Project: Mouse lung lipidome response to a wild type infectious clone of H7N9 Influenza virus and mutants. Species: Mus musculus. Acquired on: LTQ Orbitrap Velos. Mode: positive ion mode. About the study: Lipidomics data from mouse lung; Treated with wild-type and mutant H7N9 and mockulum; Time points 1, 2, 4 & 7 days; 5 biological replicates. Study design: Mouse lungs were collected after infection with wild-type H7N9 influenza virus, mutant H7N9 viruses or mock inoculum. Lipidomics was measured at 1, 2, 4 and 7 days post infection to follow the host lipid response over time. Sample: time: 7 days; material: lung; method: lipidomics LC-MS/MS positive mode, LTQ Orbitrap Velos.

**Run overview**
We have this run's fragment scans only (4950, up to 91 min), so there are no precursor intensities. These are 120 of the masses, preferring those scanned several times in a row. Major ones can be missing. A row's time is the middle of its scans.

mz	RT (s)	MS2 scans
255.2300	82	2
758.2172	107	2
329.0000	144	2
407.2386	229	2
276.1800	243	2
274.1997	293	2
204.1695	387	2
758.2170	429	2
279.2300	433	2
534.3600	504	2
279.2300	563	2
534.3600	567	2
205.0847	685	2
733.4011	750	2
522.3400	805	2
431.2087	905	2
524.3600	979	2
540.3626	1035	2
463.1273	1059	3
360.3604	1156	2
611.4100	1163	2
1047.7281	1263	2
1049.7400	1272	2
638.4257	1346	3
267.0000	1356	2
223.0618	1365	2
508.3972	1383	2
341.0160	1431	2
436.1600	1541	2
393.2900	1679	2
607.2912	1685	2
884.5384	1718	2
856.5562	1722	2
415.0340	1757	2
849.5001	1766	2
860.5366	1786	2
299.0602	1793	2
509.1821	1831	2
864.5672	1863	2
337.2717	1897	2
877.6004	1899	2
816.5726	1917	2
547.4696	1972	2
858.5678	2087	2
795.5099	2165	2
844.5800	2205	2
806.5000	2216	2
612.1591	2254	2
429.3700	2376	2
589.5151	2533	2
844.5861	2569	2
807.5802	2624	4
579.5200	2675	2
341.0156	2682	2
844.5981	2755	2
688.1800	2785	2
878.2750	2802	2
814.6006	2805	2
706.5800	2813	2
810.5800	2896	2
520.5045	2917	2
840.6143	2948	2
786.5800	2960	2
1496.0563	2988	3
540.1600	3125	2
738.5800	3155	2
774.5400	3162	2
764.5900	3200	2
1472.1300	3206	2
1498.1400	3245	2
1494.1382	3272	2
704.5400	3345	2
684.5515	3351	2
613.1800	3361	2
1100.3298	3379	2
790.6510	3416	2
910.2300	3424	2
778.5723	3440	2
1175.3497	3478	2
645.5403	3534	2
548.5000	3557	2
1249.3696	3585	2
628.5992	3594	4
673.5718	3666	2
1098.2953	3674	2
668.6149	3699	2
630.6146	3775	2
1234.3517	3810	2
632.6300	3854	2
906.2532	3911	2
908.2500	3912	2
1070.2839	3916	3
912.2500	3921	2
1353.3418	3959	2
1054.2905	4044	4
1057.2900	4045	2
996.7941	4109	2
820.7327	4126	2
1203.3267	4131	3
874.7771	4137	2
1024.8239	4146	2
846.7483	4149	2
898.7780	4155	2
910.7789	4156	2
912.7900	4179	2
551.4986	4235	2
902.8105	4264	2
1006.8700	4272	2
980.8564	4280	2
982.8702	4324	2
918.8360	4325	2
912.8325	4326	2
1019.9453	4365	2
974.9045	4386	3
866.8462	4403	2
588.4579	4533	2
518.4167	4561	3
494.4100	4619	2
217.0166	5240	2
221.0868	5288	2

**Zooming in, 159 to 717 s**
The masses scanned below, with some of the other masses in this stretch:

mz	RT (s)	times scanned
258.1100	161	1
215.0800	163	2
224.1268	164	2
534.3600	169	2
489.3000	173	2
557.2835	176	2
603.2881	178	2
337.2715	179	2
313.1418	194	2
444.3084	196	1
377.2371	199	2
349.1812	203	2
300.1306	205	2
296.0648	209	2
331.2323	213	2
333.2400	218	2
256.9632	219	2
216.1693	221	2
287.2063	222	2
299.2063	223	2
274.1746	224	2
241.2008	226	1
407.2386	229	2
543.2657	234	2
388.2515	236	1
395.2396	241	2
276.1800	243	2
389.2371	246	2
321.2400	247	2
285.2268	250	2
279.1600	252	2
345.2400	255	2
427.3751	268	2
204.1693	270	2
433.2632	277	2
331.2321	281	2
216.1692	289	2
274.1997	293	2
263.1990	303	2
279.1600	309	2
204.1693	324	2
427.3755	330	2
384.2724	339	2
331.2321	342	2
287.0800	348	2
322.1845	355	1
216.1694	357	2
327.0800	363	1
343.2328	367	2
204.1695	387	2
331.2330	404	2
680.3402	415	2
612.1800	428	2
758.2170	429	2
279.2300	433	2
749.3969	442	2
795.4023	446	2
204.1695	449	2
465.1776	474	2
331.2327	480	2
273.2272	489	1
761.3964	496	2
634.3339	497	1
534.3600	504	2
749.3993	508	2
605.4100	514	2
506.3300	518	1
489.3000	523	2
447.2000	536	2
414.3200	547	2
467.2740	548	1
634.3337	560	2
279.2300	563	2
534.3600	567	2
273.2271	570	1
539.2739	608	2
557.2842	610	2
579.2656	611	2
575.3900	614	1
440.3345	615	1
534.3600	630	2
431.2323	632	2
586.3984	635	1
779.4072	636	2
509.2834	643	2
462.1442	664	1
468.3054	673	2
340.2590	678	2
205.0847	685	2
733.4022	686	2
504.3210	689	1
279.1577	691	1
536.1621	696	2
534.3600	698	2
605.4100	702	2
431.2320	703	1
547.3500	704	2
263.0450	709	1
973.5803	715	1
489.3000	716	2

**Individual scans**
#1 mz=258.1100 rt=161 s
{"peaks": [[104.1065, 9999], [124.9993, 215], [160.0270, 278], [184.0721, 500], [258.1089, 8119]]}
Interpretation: Fragments with one fitting formula: 104.1065 C5H14NO+. Commonly read as 104.1065 (choline), though other structures fit. Ranked ion formulas (unconfirmed): C15H16NO3+, score 0.26. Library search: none.

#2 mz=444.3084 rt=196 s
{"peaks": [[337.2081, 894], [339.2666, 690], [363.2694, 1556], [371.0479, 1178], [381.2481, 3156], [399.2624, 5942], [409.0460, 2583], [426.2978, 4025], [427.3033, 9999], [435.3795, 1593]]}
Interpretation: Tentative composition C27H42NO4+. Much of the strong signal is not assigned to this ion.

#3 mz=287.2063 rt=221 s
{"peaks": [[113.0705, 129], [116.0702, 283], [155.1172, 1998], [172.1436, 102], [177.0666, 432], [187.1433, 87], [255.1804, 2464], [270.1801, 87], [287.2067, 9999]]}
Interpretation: Mass differences fit CH4O to 255.1804. Ranked ion formulas (unconfirmed): C13H27N4O3+, score 0.85. Top candidate: [M+H]+ of C13H26N4O3. Assuming C13H27N4O3+: assigned ions: 255.1804 C12H23N4O2+, 172.1436 C8H18N3O+, 155.1172 C8H15N2O+, 116.0702 C5H10NO2+, 113.0705 C5H9N2O+. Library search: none.

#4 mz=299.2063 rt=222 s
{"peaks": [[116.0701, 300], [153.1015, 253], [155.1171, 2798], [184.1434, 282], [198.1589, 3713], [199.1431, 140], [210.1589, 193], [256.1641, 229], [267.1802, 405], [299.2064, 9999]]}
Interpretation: Mass differences fit CH4O to 267.1802. Ranked ion formulas (unconfirmed): C14H27N4O3+, score 0.74. Top candidate: [M+H]+ of C14H26N4O3. Assuming C14H27N4O3+: peaks explained: 267.1802 C13H23N4O2+, 256.1641 C12H22N3O3+, 210.1589 C11H20N3O+, 198.1589 C10H20N3O+, 184.1434 C9H18N3O+, 155.1171 C8H15N2O+, 153.1015 C8H13N2O+, 116.0701 C5H10NO2+. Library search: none.

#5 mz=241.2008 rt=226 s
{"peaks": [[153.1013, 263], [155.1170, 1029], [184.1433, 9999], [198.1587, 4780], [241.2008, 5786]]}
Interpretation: Tentative composition C12H25N4O+.
Peak formulas, by exact mass:
  155.1170 C8H15N2O+ loss of C4H10N2
  184.1433 C9H18N3O+ loss of C3H7N
  198.1587 C10H20N3O+ loss of C2H5N
  241.2008 C12H25N4O+ precursor

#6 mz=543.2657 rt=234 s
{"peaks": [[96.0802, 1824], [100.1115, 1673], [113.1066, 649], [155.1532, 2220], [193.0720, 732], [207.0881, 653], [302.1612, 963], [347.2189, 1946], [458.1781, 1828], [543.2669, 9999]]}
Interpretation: Fragments with one fitting formula: 155.1532 C9H19N2+, 113.1066 C6H13N2+, 100.1115 C6H14N+, 96.0802 C6H10N+. No formula scored well. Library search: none.

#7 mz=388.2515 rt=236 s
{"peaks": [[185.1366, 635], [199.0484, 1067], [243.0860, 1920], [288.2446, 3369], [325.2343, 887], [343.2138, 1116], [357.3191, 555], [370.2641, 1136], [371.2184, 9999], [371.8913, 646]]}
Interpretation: The ion is C16H38NO9+. This scan alone may not settle the call.

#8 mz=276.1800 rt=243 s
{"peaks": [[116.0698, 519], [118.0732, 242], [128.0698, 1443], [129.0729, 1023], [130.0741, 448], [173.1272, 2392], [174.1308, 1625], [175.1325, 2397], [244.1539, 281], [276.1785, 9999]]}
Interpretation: Mass differences fit CH4O to 244.1539. Fragments with one fitting formula: 128.0698 C6H10NO2+, 116.0698 C5H10NO2+. No formula scored well. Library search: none.

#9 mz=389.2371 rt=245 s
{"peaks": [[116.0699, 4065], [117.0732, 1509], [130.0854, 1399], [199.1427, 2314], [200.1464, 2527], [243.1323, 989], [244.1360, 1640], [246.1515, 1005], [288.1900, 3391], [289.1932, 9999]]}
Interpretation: Fragments with one fitting formula: 130.0854 C6H12NO2+, 116.0699 C5H10NO2+. No formula scored well. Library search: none.

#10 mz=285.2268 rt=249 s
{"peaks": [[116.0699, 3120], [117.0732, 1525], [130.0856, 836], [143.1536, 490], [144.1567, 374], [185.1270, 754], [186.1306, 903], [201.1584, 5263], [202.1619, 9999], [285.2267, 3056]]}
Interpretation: Fragments with one fitting formula: 130.0856 C6H12NO2+, 116.0699 C5H10NO2+. No formula scored well. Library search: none.

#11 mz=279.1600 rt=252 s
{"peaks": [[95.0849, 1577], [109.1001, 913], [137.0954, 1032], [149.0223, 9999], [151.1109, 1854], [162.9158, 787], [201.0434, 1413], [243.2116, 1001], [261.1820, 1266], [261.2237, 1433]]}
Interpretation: Fragments with one fitting formula: 151.1109 C10H15O+, 137.0954 C9H13O+, 109.1001 C8H13+, 95.0849 C7H11+. Ranked ion formulas (unconfirmed): C13H27O4S+, score 0.47. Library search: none.

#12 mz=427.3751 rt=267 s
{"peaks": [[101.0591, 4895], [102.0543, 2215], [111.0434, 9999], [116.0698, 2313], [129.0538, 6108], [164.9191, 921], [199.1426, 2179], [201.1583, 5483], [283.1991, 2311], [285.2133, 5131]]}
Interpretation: Fragments with one fitting formula: 129.0538 C6H9O3+, 116.0698 C5H10NO2+, 111.0434 C6H7O2+, 102.0543 C4H8NO2+, 101.0591 C5H9O2+. No formula scored well. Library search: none.

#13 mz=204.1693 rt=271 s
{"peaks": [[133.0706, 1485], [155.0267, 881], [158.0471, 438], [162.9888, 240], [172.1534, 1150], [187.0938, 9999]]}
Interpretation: The ion is C9H22N3O2+. This scan alone may not settle the call. Much of the strong signal is not assigned to this ion.

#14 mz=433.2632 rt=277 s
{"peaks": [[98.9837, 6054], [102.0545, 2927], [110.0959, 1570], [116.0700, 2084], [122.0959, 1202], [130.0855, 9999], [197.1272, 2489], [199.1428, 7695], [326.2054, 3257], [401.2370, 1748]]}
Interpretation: Mass differences fit CH4O to 401.2370. Fragments with one fitting formula: 130.0855 C6H12NO2+, 122.0959 C8H12N+, 116.0700 C5H10NO2+, 110.0959 C7H12N+, 102.0545 C4H8NO2+. No formula scored well. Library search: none.

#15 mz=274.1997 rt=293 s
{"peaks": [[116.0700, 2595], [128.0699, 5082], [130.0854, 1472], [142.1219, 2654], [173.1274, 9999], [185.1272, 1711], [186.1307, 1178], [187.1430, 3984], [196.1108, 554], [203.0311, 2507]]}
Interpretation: Fragments with one fitting formula: 142.1219 C8H16NO+, 130.0854 C6H12NO2+, 128.0699 C6H10NO2+, 116.0700 C5H10NO2+. No formula scored well. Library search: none.

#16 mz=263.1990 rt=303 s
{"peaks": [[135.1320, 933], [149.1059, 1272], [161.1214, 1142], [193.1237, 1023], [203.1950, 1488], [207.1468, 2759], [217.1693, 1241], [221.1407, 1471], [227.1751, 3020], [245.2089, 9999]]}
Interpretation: The ion is C17H27O2+. This scan alone may not settle the call. Much of the strong signal is not assigned to this ion.

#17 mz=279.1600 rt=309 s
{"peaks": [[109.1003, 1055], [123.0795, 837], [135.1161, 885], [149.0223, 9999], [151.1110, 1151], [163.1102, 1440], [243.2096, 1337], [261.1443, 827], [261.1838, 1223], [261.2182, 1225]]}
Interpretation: Fragments with one fitting formula: 151.1110 C10H15O+, 135.1161 C10H15+, 109.1003 C8H13+. Ranked ion formulas (unconfirmed): C13H27O4S+, score 0.30. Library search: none.

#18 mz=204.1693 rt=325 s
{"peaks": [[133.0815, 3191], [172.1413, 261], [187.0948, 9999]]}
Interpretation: The ion is C9H22N3O2+. This scan alone may not settle the call. Much of the strong signal is not assigned to this ion.

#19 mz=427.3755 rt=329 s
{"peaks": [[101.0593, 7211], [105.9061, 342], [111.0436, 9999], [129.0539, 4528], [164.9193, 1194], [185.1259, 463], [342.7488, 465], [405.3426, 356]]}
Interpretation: C26H51O4+; most likely C26H50O4 as [M+H]+. No structure assigned. Likely class: Fatty Acyls.
Candidates for C26H50O4 [M+H]+, with the chance of each:
  bis(8-methylnonyl) hexanedioate, CC(C)CCCCCCCOC(=O)CCCCC(=O)OCCCCCCCC(C)C: 0.21
  didecyl hexanedioate, CCCCCCCCCCOC(=O)CCCCC(=O)OCCCCCCCCCC: 0.08
  bis(5-methyl-2-propan-2-ylhexyl) hexanedioate, CC(C)CCC(COC(=O)CCCCC(=O)OCC(CCC(C)C)C(C)C)C(C)C: 0.03
  not listed: 0.68
Peak formulas, by exact mass:
  101.0593 C5H9O2+
  111.0436 C6H7O2+
  129.0539 C6H9O3+

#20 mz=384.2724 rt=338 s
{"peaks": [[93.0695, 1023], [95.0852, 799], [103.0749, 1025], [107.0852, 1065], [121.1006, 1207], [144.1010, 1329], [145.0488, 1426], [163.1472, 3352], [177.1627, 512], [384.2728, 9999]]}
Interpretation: Fragments with one fitting formula: 163.1472 C12H19+, 144.1010 C7H14NO2+, 121.1006 C9H13+, 107.0852 C8H11+, 103.0749 C5H11O2+, 95.0852 C7H11+, 93.0695 C7H9+. No formula scored well. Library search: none.

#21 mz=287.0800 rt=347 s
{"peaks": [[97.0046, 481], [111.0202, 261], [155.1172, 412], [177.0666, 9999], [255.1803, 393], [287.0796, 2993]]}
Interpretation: Tentative composition C9H21O6P2+.
Candidates for C9H20O6P2 [M+H]+, with the chance of each:
  CCC1(COP(C)(=O)OC)COP(C)(=O)OC1: 0.47
  not listed: 0.53
Peak formulas, by exact mass:
  97.0046 CH6O3P+
  177.0666 C7H14O3P+
  287.0796 C9H21O6P2+ precursor

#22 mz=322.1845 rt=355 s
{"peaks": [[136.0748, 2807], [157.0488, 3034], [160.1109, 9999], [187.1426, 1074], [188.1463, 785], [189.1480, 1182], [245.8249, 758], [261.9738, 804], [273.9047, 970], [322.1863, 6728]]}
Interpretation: Fragments with one fitting formula: 136.0748 C8H10NO+. Commonly read as 136.0748 (tyrosine immonium), though other structures fit. No formula scored well. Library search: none.

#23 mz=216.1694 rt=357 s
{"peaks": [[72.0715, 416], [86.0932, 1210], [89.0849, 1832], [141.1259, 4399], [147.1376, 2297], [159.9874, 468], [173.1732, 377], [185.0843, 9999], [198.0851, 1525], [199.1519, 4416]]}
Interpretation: The ion is C10H22N3O2+. This scan alone may not settle the call. Much of the strong signal is not assigned to this ion.

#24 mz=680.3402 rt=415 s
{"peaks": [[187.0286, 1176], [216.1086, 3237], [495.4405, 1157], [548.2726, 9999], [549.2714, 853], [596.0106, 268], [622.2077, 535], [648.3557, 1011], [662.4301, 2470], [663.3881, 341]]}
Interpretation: Tentative composition C39H46N5O6+.
Peak formulas, by exact mass:
  216.1086 C7H14N5O3+
  548.2726 C31H38N3O6+
  549.2714 C35H37N2O4+

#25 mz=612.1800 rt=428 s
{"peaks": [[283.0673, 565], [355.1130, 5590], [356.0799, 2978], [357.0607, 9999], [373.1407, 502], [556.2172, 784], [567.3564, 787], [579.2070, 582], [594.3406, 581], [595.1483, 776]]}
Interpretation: Ranked ion formulas (unconfirmed): C27H35NO13P+, score 0.13. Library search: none.

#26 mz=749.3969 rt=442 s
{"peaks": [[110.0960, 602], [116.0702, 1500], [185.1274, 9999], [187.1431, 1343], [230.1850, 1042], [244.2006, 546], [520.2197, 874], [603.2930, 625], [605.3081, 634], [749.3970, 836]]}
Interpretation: Fragments with one fitting formula: 116.0702 C5H10NO2+, 110.0960 C7H12N+. No formula scored well. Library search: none.

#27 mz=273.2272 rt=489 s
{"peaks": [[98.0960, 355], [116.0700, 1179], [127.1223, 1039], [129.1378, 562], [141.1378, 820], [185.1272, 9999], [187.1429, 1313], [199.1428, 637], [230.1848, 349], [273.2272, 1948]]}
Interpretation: C13H29N4O2+; most likely C13H28N4O2 as [M+H]+. No structure assigned.
Peak formulas, by exact mass:
  116.0700 C5H10NO2+
  127.1223 C7H15N2+
  129.1378 C7H17N2+
  141.1378 C8H17N2+
  185.1272 C9H17N2O2+ loss of C4H12N2
  187.1429 C9H19N2O2+ loss of C4H10N2
  199.1428 C10H19N2O2+ loss of C3H10N2
  273.2272 C13H29N4O2+ precursor

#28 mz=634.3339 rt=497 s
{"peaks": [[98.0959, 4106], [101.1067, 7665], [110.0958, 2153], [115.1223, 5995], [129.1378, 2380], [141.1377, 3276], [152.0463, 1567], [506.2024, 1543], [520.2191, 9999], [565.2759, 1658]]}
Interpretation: Fragments with one fitting formula: 141.1377 C8H17N2+, 129.1378 C7H17N2+, 115.1223 C6H15N2+, 110.0958 C7H12N+, 101.1067 C5H13N2+, 98.0959 C6H12N+. Ranked ion formulas (unconfirmed): C38H44N5O4+, score 0.23. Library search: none.

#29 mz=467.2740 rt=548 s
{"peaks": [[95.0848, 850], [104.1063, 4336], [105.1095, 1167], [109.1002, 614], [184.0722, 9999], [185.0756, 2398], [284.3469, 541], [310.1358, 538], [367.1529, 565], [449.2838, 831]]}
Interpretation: Fragments with one fitting formula: 109.1002 C8H13+, 104.1063 C5H14NO+, 95.0848 C7H11+. Commonly read as 104.1063 (choline), though other structures fit. No formula scored well. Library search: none.

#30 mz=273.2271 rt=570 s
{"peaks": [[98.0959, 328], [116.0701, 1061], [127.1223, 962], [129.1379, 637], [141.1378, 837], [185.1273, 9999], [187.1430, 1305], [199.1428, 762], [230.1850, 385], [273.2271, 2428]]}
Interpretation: C13H29N4O2+; most likely C13H28N4O2 as [M+H]+. No structure assigned.
Peak formulas, by exact mass:
  116.0701 C5H10NO2+
  127.1223 C7H15N2+
  129.1379 C7H17N2+
  141.1378 C8H17N2+
  185.1273 C9H17N2O2+ loss of C4H12N2
  187.1430 C9H19N2O2+ loss of C4H10N2
  199.1428 C10H19N2O2+ loss of C3H10N2
  273.2271 C13H29N4O2+ precursor

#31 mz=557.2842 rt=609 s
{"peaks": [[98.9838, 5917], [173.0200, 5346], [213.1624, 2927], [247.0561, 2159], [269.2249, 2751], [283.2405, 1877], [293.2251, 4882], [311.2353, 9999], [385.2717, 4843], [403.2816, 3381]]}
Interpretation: Likely the lipid LPG 22:6 (C28H45O9P, [M+H]+).
Peak formulas, by exact mass:
  98.9838 H4O4P+
  173.0200 C3H10O6P+
  213.1624 C16H21+
  247.0561 C6H16O8P+
  269.2249 C20H29+
  283.2405 C21H31+
  293.2251 C22H29+
  311.2353 C22H31O+
  385.2717 C25H37O3+
  403.2816 C25H39O4+

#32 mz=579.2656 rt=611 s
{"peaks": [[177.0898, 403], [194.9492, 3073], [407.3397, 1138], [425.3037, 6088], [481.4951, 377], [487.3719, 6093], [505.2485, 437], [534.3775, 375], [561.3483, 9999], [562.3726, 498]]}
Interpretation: Elutes with scan 31, and the two masses fit one molecule, C28H45O9P, as [M+H]+ there and [M+Na]+ here. The ion is then C28H45NaO9P+.

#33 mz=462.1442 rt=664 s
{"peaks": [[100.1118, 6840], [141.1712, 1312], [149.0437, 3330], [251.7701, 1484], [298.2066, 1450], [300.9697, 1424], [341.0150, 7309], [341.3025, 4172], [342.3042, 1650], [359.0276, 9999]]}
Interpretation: Reads as siloxane background ion.

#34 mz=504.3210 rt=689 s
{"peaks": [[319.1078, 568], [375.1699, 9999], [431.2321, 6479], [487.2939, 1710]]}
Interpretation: Tentative composition C29H47NO4P+.
Candidates for C29H43O4P [M+NH4]+, with the chance of each:
  CC(C)(C)c1cc2c(c(C(C)(C)C)c1)OP(=O)(O)Oc1c(cc(C(C)(C)C)cc1C(C)(C)C)C2: 0.39
  not listed: 0.61
Peak formulas, by exact mass:
  319.1078 C17H20O4P+
  375.1699 C21H28O4P+
  431.2321 C25H36O4P+ loss of C4H11N
  487.2939 C29H44O4P+ loss of NH3

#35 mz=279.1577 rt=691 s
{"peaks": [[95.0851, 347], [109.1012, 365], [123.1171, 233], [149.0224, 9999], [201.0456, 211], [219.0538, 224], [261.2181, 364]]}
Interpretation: C16H23O4+; most likely C16H22O4 as [M+H]+. No structure assigned. Likely class: Benzene and substituted derivatives.
Peak formulas, by exact mass:
  149.0224 C8H5O3+

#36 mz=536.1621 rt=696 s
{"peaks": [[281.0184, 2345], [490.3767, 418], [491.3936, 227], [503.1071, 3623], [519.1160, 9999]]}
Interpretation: Reads as siloxane background ion. This scan alone may not settle the call.

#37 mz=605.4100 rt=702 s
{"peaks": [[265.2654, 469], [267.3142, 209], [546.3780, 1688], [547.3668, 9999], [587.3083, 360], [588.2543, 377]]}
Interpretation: Ranked ion formulas (unconfirmed): C32H58N2NaO7+, score 0.19. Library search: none.

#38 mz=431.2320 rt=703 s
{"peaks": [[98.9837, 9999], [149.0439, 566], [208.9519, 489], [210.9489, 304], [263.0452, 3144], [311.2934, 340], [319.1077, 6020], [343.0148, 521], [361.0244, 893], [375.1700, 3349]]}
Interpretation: Mass differences fit C4H8 to 375.1700. Fragments with one fitting formula: 149.0439 C5H9O5+. No formula scored well. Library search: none.

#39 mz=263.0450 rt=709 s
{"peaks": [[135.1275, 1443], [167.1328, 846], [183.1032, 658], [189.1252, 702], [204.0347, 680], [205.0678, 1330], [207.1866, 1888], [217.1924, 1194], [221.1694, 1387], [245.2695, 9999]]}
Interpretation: Tentative composition C13H12O4P+. This scan alone may not settle the call. Much of the strong signal is not assigned to this ion.

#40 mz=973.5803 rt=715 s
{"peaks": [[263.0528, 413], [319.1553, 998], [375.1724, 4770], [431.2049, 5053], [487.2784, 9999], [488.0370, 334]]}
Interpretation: Tentative composition C58H87O8P2+. This scan alone may not settle the call.

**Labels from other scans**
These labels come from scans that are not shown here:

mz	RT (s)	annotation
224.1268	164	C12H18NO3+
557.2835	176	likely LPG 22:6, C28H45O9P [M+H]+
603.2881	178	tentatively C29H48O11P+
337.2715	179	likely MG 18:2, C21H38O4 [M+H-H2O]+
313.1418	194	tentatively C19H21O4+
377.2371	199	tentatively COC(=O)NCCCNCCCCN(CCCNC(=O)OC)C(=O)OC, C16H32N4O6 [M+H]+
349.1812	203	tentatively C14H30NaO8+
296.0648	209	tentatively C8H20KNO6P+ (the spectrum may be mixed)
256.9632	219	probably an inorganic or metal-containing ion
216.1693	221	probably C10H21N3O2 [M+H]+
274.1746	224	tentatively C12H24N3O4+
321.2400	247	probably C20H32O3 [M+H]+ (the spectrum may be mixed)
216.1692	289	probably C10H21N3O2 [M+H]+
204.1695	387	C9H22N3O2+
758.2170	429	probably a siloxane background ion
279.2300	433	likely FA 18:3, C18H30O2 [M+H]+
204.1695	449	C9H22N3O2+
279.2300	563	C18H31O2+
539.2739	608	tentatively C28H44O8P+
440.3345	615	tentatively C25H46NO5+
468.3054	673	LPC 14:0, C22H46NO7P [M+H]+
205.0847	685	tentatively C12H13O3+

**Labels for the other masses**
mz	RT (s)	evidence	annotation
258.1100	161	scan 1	not assigned
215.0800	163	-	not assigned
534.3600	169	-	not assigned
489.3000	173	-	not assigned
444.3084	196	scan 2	tentatively C27H42NO4+ (the spectrum may be mixed)
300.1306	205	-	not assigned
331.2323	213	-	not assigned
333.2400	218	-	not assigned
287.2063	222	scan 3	not assigned
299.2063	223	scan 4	not assigned
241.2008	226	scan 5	tentatively C12H25N4O+
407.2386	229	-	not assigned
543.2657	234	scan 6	not assigned
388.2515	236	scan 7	probably C16H38NO9+
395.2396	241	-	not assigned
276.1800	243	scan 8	not assigned
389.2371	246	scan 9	not assigned
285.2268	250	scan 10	not assigned
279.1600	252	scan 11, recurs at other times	not assigned (perhaps background, or a peak's tail)
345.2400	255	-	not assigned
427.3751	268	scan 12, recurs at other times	not assigned (perhaps background, or a peak's tail)
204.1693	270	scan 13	probably C9H22N3O2+ (the spectrum may be mixed)
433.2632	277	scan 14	not assigned
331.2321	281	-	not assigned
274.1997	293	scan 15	not assigned
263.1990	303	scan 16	probably C17H27O2+ (the spectrum may be mixed)
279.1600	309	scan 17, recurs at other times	not assigned (perhaps background, or a peak's tail)
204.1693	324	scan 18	probably C9H22N3O2+ (the spectrum may be mixed)
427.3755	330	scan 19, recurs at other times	probably C26H50O4 [M+H]+ (perhaps background, or a peak's tail)
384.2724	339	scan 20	not assigned
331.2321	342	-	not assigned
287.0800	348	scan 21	tentatively C9H21O6P2+
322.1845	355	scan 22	not assigned
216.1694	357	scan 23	probably C10H22N3O2+ (the spectrum may be mixed)
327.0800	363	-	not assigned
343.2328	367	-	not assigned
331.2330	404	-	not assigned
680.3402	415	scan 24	tentatively C39H46N5O6+
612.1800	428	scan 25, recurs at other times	not assigned (perhaps background, or a peak's tail)
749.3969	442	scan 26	not assigned
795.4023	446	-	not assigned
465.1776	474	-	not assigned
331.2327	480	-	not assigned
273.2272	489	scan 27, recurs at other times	probably C13H28N4O2 [M+H]+ (perhaps background, or a peak's tail)
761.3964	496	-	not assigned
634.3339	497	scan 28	not assigned
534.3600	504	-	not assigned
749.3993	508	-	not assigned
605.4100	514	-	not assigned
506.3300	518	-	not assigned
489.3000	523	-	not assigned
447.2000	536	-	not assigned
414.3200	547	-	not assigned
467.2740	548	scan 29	not assigned
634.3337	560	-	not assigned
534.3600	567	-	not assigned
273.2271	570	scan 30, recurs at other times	probably C13H28N4O2 [M+H]+ (perhaps background, or a peak's tail)
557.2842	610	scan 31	likely LPG 22:6, C28H45O9P [M+H]+
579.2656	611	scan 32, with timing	probably [M+Na]+ of the molecule that gives 557.2842 (likely LPG 22:6)
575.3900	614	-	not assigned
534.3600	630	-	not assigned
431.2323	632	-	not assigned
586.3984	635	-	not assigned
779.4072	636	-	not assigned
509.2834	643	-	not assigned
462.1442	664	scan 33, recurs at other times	probably a siloxane background ion (perhaps background, or a peak's tail)
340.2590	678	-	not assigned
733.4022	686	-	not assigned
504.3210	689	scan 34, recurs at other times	tentatively C29H47NO4P+ (perhaps background, or a peak's tail)
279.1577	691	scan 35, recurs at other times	probably C16H22O4 [M+H]+ (perhaps background, or a peak's tail)
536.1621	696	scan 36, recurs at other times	probably a siloxane background ion (perhaps background, or a peak's tail)
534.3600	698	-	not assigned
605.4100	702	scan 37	not assigned
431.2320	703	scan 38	not assigned
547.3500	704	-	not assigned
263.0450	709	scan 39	tentatively C13H12O4P+ (the spectrum may be mixed)
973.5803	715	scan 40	tentatively C58H87O8P2+
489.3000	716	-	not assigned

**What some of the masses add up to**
- At 610 s, 2 masses probably come from one molecule, likely LPG 22:6 (C28H45O9P): 557.2842 [M+H]+ and 579.2656 [M+Na]+.